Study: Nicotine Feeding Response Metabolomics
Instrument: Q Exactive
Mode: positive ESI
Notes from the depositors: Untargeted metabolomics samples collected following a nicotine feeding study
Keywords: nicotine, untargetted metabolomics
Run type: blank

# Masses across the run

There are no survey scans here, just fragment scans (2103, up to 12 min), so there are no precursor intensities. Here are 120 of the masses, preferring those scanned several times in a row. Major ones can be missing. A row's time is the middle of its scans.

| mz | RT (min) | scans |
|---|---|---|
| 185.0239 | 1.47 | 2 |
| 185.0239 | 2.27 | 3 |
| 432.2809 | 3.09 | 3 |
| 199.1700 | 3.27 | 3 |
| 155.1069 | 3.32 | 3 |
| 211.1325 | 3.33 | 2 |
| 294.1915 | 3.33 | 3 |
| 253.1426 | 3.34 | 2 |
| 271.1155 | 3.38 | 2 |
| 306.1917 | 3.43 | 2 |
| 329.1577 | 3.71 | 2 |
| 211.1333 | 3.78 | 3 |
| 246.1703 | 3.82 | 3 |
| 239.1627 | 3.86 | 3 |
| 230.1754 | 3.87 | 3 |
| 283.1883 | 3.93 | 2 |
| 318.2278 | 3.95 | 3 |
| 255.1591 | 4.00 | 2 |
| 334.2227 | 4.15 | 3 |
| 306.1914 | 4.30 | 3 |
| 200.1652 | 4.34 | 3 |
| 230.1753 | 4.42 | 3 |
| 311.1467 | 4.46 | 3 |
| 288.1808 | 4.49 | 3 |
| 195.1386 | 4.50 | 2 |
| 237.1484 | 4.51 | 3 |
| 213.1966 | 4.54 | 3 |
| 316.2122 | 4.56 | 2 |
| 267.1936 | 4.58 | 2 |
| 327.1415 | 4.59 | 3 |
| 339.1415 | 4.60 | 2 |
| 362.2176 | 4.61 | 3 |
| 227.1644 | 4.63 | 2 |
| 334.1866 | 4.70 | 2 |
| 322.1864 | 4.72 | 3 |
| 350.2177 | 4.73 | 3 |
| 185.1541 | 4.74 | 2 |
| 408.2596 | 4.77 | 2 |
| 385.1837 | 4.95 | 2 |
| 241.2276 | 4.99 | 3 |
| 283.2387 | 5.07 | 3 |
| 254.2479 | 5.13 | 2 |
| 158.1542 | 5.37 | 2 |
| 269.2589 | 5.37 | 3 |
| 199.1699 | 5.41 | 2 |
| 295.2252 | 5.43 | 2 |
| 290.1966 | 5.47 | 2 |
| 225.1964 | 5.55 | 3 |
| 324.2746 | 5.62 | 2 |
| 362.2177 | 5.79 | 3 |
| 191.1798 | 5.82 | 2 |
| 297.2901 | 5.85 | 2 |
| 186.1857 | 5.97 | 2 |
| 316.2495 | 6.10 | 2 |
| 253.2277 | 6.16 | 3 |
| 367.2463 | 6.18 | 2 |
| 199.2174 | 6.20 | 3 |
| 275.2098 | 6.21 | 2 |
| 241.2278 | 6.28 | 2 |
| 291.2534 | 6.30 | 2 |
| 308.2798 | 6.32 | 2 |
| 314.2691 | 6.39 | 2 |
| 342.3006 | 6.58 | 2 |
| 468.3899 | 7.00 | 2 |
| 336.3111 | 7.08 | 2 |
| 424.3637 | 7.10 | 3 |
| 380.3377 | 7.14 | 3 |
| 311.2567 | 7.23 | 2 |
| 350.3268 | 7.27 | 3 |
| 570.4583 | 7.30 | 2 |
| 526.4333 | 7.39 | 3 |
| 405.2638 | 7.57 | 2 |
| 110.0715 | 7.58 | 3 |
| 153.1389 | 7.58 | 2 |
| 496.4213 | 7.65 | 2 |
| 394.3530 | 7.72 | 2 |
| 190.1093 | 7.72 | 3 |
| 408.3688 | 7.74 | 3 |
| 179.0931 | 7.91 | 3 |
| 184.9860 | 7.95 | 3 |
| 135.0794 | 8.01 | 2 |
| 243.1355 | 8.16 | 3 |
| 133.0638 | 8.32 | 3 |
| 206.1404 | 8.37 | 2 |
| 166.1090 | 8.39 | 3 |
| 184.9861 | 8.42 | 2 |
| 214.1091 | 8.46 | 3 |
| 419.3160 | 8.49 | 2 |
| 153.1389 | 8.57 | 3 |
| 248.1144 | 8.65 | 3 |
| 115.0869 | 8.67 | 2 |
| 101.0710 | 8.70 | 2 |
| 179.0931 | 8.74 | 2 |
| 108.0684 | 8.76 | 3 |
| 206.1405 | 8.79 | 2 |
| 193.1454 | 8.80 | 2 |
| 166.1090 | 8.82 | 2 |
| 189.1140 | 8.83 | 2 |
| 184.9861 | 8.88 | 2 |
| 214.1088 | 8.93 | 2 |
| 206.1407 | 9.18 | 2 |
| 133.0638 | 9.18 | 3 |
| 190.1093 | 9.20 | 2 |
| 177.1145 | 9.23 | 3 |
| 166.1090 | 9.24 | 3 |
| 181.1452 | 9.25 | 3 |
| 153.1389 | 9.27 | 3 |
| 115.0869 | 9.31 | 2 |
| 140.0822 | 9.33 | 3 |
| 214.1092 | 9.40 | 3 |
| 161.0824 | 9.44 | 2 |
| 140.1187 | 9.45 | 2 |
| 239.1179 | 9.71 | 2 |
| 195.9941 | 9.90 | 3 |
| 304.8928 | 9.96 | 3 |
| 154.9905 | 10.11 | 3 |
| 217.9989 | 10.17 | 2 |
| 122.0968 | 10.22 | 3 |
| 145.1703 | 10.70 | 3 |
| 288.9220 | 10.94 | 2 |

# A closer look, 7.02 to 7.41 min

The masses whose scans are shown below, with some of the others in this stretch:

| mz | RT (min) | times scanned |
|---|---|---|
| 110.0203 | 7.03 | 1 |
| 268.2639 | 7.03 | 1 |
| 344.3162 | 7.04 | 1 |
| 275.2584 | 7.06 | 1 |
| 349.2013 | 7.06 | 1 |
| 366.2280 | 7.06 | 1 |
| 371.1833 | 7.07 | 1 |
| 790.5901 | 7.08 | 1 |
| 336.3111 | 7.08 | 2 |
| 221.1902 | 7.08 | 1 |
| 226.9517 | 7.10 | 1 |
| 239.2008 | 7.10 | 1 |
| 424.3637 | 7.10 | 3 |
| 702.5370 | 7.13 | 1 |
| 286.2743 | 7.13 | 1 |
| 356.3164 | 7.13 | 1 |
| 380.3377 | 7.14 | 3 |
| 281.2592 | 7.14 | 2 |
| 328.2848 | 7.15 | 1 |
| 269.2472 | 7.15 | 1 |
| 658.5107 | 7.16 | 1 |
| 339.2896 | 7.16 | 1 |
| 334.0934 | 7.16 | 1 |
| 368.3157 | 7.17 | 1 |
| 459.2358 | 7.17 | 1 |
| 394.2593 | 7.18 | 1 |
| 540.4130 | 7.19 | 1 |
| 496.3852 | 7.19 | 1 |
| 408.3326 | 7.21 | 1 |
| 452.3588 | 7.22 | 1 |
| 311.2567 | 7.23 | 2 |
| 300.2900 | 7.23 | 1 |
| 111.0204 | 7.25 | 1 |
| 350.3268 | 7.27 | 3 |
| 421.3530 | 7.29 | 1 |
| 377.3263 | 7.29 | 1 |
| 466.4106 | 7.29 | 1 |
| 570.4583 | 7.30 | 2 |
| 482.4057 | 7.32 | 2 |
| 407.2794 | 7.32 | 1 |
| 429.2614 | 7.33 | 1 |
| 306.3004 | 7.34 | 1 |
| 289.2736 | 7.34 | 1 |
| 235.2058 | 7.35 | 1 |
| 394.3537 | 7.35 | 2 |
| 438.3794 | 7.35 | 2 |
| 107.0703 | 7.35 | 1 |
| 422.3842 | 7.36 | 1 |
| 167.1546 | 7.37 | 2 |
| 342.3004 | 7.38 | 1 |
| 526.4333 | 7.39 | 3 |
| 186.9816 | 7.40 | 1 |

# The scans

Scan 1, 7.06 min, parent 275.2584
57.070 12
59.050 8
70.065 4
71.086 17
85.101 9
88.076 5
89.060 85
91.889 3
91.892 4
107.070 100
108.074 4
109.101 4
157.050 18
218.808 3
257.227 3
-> Tentatively 2-(2-dodecoxyethoxy)ethanol, CCCCCCCCCCCCOCCOCCO or a related isomer (C16H34O3, [M+H]+). Class: Organooxygen compounds.
Peak formulas, by exact mass:
  57.070: C4H9+
  59.050: C3H7O+
  71.086: C5H11+
  85.101: C6H13+
  107.070: C4H11O3+

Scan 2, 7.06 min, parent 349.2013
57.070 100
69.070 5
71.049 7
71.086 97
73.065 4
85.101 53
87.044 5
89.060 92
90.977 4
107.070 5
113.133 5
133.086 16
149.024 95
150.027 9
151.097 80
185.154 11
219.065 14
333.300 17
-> Likely formula C20H28O5 ([M+H]+, ion C20H29O5+). Class: Benzene and substituted derivatives.
Peak formulas, by exact mass:
  57.070: C4H9+
  69.070: C5H9+
  71.049: C4H7O+
  71.086: C5H11+
  73.065: C4H9O+
  85.101: C6H13+
  87.044: C4H7O2+
  107.070: C4H11O3+
  113.133: C8H17+
  149.024: C8H5O3+
  151.097: C6H15O4+
  185.154: C11H21O2+
  219.065: C12H11O4+

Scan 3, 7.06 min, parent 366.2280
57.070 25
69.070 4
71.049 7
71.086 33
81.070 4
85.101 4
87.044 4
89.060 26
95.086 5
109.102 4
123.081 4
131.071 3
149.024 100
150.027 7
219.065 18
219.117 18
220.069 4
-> Elutes with scan 2, and together they fit one molecule, C20H28O5, as [M+H]+ there and [M+NH4]+ here. The ion is then C20H32NO5+.
Peak formulas, by exact mass:
  57.070: C4H9+
  71.049: C4H7O+
  71.086: C5H11+
  95.086: C7H11+
  123.081: C8H11O+
  149.024: C8H5O3+
  219.117: C17H15+

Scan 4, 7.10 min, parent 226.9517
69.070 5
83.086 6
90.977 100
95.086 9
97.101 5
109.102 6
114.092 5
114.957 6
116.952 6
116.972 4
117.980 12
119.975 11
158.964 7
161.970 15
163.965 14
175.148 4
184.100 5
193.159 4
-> Reads as salt cluster ion.

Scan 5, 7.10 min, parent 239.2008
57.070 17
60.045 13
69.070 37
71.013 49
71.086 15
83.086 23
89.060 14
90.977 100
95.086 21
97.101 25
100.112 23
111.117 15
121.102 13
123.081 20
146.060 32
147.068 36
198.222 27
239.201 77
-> Likely formula C15H26O2 ([M+H]+, ion C15H27O2+).
Structure candidates for C15H26O2 [M+H]+, most likely first:
  dodecyl prop-2-ynoate, C#CC(=O)OCCCCCCCCCCCC: 0.13
  none of these: 0.87
Peak formulas, by exact mass:
  57.070: C4H9+
  69.070: C5H9+
  71.013: C3H3O2+
  71.086: C5H11+
  83.086: C6H11+
  95.086: C7H11+
  97.101: C7H13+
  111.117: C8H15+
  121.102: C9H13+
  123.081: C8H11O+
  239.201: C15H27O2+ precursor

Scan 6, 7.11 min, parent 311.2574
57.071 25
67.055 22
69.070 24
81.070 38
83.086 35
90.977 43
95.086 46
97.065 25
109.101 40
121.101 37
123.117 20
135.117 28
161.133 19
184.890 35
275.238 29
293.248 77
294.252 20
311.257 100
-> Ion formula C19H35O3+; adduct and structure open.
Peak formulas, by exact mass:
  57.071: C4H9+
  67.055: C5H7+
  69.070: C5H9+
  81.070: C6H9+
  83.086: C6H11+
  95.086: C7H11+
  97.065: C6H9O+
  109.101: C8H13+
  121.101: C9H13+
  123.117: C9H15+
  135.117: C10H15+
  161.133: C12H17+
  275.238: C19H31O+
  293.248: C19H33O2+
  311.257: C19H35O3+ precursor

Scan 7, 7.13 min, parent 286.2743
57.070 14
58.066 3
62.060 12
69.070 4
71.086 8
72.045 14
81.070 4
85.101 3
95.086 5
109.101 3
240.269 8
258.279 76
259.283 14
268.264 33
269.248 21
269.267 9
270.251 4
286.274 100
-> Likely formula C17H35NO2 ([M+H]+, ion C17H36NO2+).
Peak formulas, by exact mass:
  57.070: C4H9+
  62.060: C2H8NO+
  69.070: C5H9+
  71.086: C5H11+
  72.045: C3H6NO+
  81.070: C6H9+
  85.101: C6H13+
  95.086: C7H11+
  240.269: C16H34N+
  258.279: C16H36NO+
  268.264: C17H34NO+
  269.248: C17H33O2+
  286.274: C17H36NO2+ precursor

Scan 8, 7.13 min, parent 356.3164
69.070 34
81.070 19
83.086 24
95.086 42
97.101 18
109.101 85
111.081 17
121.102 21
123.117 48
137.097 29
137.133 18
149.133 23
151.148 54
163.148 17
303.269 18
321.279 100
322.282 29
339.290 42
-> Likely formula C21H38O3 ([M+NH4]+, ion C21H42NO3+).
Peak formulas, by exact mass:
  69.070: C5H9+
  81.070: C6H9+
  83.086: C6H11+
  95.086: C7H11+
  97.101: C7H13+
  109.101: C8H13+
  111.081: C7H11O+
  121.102: C9H13+
  123.117: C9H15+
  137.097: C9H13O+
  137.133: C10H17+
  149.133: C11H17+
  151.148: C11H19+
  163.148: C12H19+
  303.269: C21H35O+
  321.279: C21H37O2+
  339.290: C21H39O3+

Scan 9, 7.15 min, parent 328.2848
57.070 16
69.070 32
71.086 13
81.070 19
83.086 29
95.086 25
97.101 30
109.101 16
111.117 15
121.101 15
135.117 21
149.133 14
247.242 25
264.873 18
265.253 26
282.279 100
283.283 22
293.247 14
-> Ion formula C19H38NO3+; adduct and structure open.
Peak formulas, by exact mass:
  57.070: C4H9+
  69.070: C5H9+
  71.086: C5H11+
  81.070: C6H9+
  83.086: C6H11+
  95.086: C7H11+
  97.101: C7H13+
  109.101: C8H13+
  111.117: C8H15+
  121.101: C9H13+
  135.117: C10H15+
  149.133: C11H17+
  247.242: C18H31+
  265.253: C18H33O+
  282.279: C18H36NO+
  293.247: C19H33O2+

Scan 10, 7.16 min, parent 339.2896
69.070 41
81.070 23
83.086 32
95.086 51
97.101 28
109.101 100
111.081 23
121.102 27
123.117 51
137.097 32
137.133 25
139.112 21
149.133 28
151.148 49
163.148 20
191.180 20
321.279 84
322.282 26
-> Appears at about the same time as scan 8, and together they fit one molecule, C21H38O3, as [M+NH4]+ there and [M+H]+ here. So this ion is probably C21H39O3+.
Peak formulas, by exact mass:
  69.070: C5H9+
  81.070: C6H9+
  83.086: C6H11+
  95.086: C7H11+
  97.101: C7H13+
  109.101: C8H13+
  111.081: C7H11O+
  121.102: C9H13+
  123.117: C9H15+
  137.097: C9H13O+
  137.133: C10H17+
  139.112: C9H15O+
  149.133: C11H17+
  151.148: C11H19+
  163.148: C12H19+
  321.279: C21H37O2+

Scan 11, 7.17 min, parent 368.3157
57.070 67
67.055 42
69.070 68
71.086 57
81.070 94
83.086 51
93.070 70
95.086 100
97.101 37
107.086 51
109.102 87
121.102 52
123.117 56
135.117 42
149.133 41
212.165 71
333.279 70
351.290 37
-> Ion formula C22H42NO3+; adduct and structure open.
Peak formulas, by exact mass:
  57.070: C4H9+
  67.055: C5H7+
  69.070: C5H9+
  71.086: C5H11+
  81.070: C6H9+
  83.086: C6H11+
  93.070: C7H9+
  95.086: C7H11+
  97.101: C7H13+
  107.086: C8H11+
  109.102: C8H13+
  121.102: C9H13+
  123.117: C9H15+
  135.117: C10H15+
  149.133: C11H17+
  212.165: C12H22NO2+
  333.279: C22H37O2+
  351.290: C22H39O3+

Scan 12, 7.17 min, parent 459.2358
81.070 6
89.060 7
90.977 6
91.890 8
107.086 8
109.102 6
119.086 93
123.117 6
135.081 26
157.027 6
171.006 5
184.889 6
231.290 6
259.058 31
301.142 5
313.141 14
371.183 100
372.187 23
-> Tentative composition C24H36NaO7+.
Peak formulas, by exact mass:
  81.070: C6H9+
  107.086: C8H11+
  109.102: C8H13+
  119.086: C9H11+
  123.117: C9H15+
  135.081: C9H11O+
  157.027: C8H6NaO2+
  259.058: C12H12NaO5+
  301.142: C16H22NaO4+
  313.141: C17H22NaO4+
  371.183: C20H28NaO5+

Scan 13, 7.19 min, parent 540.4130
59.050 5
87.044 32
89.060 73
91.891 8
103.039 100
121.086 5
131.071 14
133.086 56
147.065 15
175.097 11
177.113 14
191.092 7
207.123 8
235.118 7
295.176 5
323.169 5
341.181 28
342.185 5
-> Likely formula C27H54O9 ([M+NH4]+, ion C27H58NO9+). Class: Carboxylic acids and derivatives.
Structure candidates for C27H54O9 [M+NH4]+, most likely first:
  CCCCCCCCCCCCCOCCOCCOCCOCCOCCOCCOCC(=O)O: 0.13
  none of these: 0.87
Peak formulas, by exact mass:
  59.050: C3H7O+
  87.044: C4H7O2+
  89.060: C4H9O2+
  103.039: C4H7O3+
  121.086: C5H13O3+
  131.071: C6H11O3+
  133.086: C6H13O3+
  147.065: C6H11O4+
  175.097: C8H15O4+
  177.113: C8H17O4+
  191.092: C8H15O5+
  207.123: C9H19O5+
  235.118: C10H19O6+
  295.176: C13H27O7+
  341.181: C14H29O9+

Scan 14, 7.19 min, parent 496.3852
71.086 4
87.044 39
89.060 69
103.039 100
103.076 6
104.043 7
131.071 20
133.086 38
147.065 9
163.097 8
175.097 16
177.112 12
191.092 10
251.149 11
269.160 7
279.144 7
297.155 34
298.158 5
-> Likely formula C25H50O8 ([M+NH4]+, ion C25H54NO8+).
Structure candidates for C25H50O8 [M+NH4]+, most likely first:
  CCCCCCCCCCCCCOCCOCCOCCOCCOCCOCC(=O)O: 0.07
  CCCCCCCCCCCCCOC(=O)COCCOCCOCCOCCOCCO (in silico): 0.03
  none of these: 0.90
Peak formulas, by exact mass:
  71.086: C5H11+
  87.044: C4H7O2+
  89.060: C4H9O2+
  103.039: C4H7O3+
  103.076: C5H11O2+
  131.071: C6H11O3+
  133.086: C6H13O3+
  147.065: C6H11O4+
  163.097: C7H15O4+
  175.097: C8H15O4+
  177.112: C8H17O4+
  191.092: C8H15O5+
  251.149: C11H23O6+
  269.160: C11H25O7+
  297.155: C12H25O8+

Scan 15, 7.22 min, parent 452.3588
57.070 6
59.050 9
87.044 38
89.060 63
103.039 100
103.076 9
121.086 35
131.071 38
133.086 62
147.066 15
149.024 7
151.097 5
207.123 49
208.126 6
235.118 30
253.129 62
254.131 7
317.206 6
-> Likely formula C23H46O7 ([M+NH4]+, ion C23H50NO7+). Class: Carboxylic acids and derivatives.
Peak formulas, by exact mass:
  57.070: C4H9+
  59.050: C3H7O+
  87.044: C4H7O2+
  89.060: C4H9O2+
  103.039: C4H7O3+
  103.076: C5H11O2+
  121.086: C5H13O3+
  131.071: C6H11O3+
  133.086: C6H13O3+
  147.066: C6H11O4+
  151.097: C6H15O4+
  207.123: C9H19O5+
  235.118: C10H19O6+
  253.129: C10H21O7+

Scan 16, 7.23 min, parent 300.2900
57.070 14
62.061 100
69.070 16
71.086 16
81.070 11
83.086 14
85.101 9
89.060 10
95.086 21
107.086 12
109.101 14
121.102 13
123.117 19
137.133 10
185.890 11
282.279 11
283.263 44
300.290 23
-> Lipid: NAE 16:0 (C18H37NO2, [M+H]+).
Peak formulas, by exact mass:
  57.070: C4H9+
  62.061: C2H8NO+
  69.070: C5H9+
  71.086: C5H11+
  81.070: C6H9+
  83.086: C6H11+
  85.101: C6H13+
  95.086: C7H11+
  107.086: C8H11+
  109.101: C8H13+
  121.102: C9H13+
  123.117: C9H15+
  137.133: C10H17+
  282.279: C18H36NO+
  283.263: C18H35O2+
  300.290: C18H38NO2+ precursor

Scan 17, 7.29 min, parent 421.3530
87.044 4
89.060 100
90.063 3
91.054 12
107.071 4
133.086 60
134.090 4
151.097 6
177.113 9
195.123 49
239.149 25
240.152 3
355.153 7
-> Likely formula C23H48O6 ([M+H]+, ion C23H49O6+). Class: Organooxygen compounds.
Structure candidates for C23H48O6 [M+H]+, most likely first:
  2-[2-[2-[2-(2-tridecoxyethoxy)ethoxy]ethoxy]ethoxy]ethanol, CCCCCCCCCCCCCOCCOCCOCCOCCOCCO: 0.16
  CCCCCCCCCCCC(C)OCCOCCOCCOCCOCCO (in silico): 0.08
  none of these: 0.76
Peak formulas, by exact mass:
  91.054: C7H7+
  151.097: C6H15O4+
  195.123: C8H19O5+
  239.149: C10H23O6+

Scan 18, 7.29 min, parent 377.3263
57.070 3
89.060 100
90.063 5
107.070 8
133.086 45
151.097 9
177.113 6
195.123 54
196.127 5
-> Likely formula C21H44O5 ([M+H]+, ion C21H45O5+). Class: Organooxygen compounds.
Structure candidates for C21H44O5 [M+H]+, most likely first:
  2-[2-[2-(2-tridecoxyethoxy)ethoxy]ethoxy]ethanol, CCCCCCCCCCCCCOCCOCCOCCOCCO: 0.43
  2-[2-[2-[2-(11-methyldodecoxy)ethoxy]ethoxy]ethoxy]ethanol, CC(C)CCCCCCCCCCOCCOCCOCCOCCO: 0.05
  none of these: 0.52
Peak formulas, by exact mass:
  107.070: C4H11O3+
  151.097: C6H15O4+
  195.123: C8H19O5+

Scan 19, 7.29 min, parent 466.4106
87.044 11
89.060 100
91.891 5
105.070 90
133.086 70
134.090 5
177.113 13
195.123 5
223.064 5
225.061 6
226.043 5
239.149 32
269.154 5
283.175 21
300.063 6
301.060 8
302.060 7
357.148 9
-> Tentative composition C25H56NO6+.
Structure candidates for C25H52O6 [M+NH4]+, most likely first:
  CCCCCCCCCCCCCCCOCCOCCOCCOCCOCCO: 0.16
  CCCCCCCCCCCCCC(C)OCCOCCOCCOCCOCCO (in silico): 0.08
  none of these: 0.76
Peak formulas, by exact mass:
  87.044: C4H7O2+
  105.070: C8H9+
  195.123: C8H19O5+
  239.149: C10H23O6+

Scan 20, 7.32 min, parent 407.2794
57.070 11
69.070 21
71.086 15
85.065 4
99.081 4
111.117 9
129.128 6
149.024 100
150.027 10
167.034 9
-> Ion formula C24H39O5+; adduct and structure open. Class: Benzene and substituted derivatives.
Peak formulas, by exact mass:
  57.070: C4H9+
  69.070: C5H9+
  71.086: C5H11+
  99.081: C6H11O+
  111.117: C8H15+
  129.128: C8H17O+
  149.024: C8H5O3+
  167.034: C8H7O4+

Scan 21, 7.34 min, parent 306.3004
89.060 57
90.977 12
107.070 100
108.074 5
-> Tentatively 2-(2-tridecoxyethoxy)ethanol, CCCCCCCCCCCCCOCCOCCO or a related isomer (C17H36O3, [M+NH4]+).
Peak formulas, by exact mass:
  107.070: C4H11O3+

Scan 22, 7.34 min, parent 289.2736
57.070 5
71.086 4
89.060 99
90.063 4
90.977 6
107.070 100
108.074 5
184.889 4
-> Appears at about the same time as scan 21, and together they fit one molecule, C17H36O3, as [M+NH4]+ there and [M+H]+ here. That would make the ion C17H37O3+.
Structure candidates for C17H36O3 [M+H]+, most likely first:
  2-(2-tridecoxyethoxy)ethanol, CCCCCCCCCCCCCOCCOCCO: 0.41
  2-[2-(11-methyldodecoxy)ethoxy]ethanol, CC(C)CCCCCCCCCCOCCOCCO: 0.04
  none of these: 0.55
Peak formulas, by exact mass:
  57.070: C4H9+
  71.086: C5H11+
  107.070: C4H11O3+

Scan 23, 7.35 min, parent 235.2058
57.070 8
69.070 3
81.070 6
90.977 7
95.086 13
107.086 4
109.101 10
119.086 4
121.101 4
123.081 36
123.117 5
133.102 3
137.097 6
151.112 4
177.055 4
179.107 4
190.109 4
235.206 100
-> Ion formula C16H27O+; adduct and structure open.
Peak formulas, by exact mass:
  57.070: C4H9+
  69.070: C5H9+
  81.070: C6H9+
  95.086: C7H11+
  107.086: C8H11+
  109.101: C8H13+
  119.086: C9H11+
  121.101: C9H13+
  123.081: C8H11O+
  123.117: C9H15+
  133.102: C10H13+
  137.097: C9H13O+
  151.112: C10H15O+
  235.206: C16H27O+ precursor

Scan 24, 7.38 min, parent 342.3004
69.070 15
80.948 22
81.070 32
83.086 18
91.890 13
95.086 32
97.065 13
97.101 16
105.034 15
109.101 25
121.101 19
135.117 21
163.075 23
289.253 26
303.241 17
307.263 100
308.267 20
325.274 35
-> Likely formula C20H36O3 ([M+NH4]+, ion C20H40NO3+).
Peak formulas, by exact mass:
  69.070: C5H9+
  81.070: C6H9+
  83.086: C6H11+
  95.086: C7H11+
  97.065: C6H9O+
  97.101: C7H13+
  105.034: C7H5O+
  109.101: C8H13+
  121.101: C9H13+
  135.117: C10H15+
  289.253: C20H33O+
  307.263: C20H35O2+
  325.274: C20H37O3+

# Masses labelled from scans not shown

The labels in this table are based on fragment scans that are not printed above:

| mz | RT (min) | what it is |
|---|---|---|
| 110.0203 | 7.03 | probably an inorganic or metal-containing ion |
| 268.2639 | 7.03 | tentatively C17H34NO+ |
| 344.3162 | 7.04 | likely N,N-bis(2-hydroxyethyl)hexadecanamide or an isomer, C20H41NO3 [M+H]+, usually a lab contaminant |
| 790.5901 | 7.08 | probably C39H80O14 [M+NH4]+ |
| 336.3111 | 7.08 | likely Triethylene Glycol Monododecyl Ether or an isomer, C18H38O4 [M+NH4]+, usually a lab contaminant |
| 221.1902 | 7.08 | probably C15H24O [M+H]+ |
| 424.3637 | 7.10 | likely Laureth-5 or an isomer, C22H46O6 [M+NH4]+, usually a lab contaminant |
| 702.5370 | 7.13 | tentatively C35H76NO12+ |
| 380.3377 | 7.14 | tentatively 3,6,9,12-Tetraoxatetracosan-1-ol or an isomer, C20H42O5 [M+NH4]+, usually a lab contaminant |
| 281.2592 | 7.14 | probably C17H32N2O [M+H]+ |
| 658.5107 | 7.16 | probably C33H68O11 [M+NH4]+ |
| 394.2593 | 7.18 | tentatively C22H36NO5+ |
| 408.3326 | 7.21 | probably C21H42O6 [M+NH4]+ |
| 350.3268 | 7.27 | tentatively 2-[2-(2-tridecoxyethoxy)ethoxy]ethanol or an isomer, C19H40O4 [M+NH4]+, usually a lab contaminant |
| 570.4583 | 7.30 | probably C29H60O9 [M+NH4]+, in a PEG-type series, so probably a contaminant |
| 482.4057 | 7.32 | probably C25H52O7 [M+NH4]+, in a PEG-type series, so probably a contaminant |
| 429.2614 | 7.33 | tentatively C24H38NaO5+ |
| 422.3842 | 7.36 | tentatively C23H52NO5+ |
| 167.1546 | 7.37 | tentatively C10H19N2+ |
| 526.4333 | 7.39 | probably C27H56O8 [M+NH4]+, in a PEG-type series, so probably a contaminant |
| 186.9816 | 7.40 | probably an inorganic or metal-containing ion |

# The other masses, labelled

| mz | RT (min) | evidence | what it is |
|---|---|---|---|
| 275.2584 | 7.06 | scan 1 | tentatively 2-(2-dodecoxyethoxy)ethanol or an isomer, C16H34O3 [M+H]+, usually a lab contaminant |
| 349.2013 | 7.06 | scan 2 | probably C20H28O5 [M+H]+ |
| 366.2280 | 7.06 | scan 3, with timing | probably [M+NH4]+ of the molecule that gives 349.2013 (C20H28O5) |
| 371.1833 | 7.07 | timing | probably [M+Na]+ of the molecule that gives 349.2013 (C20H28O5) |
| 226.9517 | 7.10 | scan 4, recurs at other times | probably a salt cluster ion (perhaps background, or a peak's tail) |
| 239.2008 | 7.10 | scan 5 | probably C15H26O2 [M+H]+ |
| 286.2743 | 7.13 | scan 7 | probably C17H35NO2 [M+H]+ |
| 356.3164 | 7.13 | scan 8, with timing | probably [M+NH4]+ of the molecule that gives 339.2896 (C21H38O3) |
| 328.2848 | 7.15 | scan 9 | C19H38NO3+ |
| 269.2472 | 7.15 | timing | probably [M+H-NH3]+ of the molecule that gives 286.2743 (C17H35NO2) |
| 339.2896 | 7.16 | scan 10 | probably C21H38O3 [M+H]+ |
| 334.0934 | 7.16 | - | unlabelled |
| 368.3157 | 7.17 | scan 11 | C22H42NO3+ |
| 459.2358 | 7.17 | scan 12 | tentatively C24H36NaO7+ |
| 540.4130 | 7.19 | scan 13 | probably C27H54O9 [M+NH4]+ |
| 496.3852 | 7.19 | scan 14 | probably C25H50O8 [M+NH4]+ |
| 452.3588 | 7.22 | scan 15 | probably C23H46O7 [M+NH4]+ |
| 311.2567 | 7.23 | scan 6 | C19H35O3+ |
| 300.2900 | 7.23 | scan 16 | NAE 16:0, C18H37NO2 [M+H]+ |
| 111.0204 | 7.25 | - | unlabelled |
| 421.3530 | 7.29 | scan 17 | probably C23H48O6 [M+H]+ |
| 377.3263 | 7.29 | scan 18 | probably C21H44O5 [M+H]+ |
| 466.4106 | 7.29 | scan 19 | tentatively C25H56NO6+ |
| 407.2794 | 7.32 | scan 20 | C24H39O5+ |
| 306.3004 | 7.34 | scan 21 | tentatively 2-(2-tridecoxyethoxy)ethanol or an isomer, C17H36O3 [M+NH4]+, usually a lab contaminant |
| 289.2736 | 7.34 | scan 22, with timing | probably [M+H]+ of the molecule that gives 306.3004 (tentatively 2-(2-tridecoxyethoxy)ethanol or an isomer), usually a lab contaminant |
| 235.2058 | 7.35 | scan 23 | C16H27O+ |
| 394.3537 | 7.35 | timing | probably [M+NH4]+ of the molecule that gives 377.3263 (C21H44O5) |
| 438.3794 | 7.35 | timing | probably [M+NH4]+ of the molecule that gives 421.3530 (C23H48O6) |
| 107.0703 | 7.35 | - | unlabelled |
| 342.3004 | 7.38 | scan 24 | probably C20H36O3 [M+NH4]+ |

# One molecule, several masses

- At 7.06 min, 3 masses probably come from one molecule, C20H28O5: 349.2013 [M+H]+, 371.1833 [M+Na]+ and 366.2280 [M+NH4]+.
- At 7.13 min, 2 masses probably come from one molecule, C17H35NO2: 286.2743 [M+H]+ and 269.2472 [M+H-NH3]+.
- At 7.16 min, 2 masses probably come from one molecule, C21H38O3: 339.2896 [M+H]+ and 356.3164 [M+NH4]+.
- At 7.29 min, 2 masses probably come from one molecule, C23H48O6: 421.3530 [M+H]+ and 438.3794 [M+NH4]+.
- At 7.29 min, 2 masses probably come from one molecule, C21H44O5: 377.3263 [M+H]+ and 394.3537 [M+NH4]+.
- At 7.34 min, 2 masses probably come from one molecule, tentatively 2-(2-tridecoxyethoxy)ethanol or an isomer (C17H36O3), usually a lab contaminant: 306.3004 [M+NH4]+ and 289.2736 [M+H]+.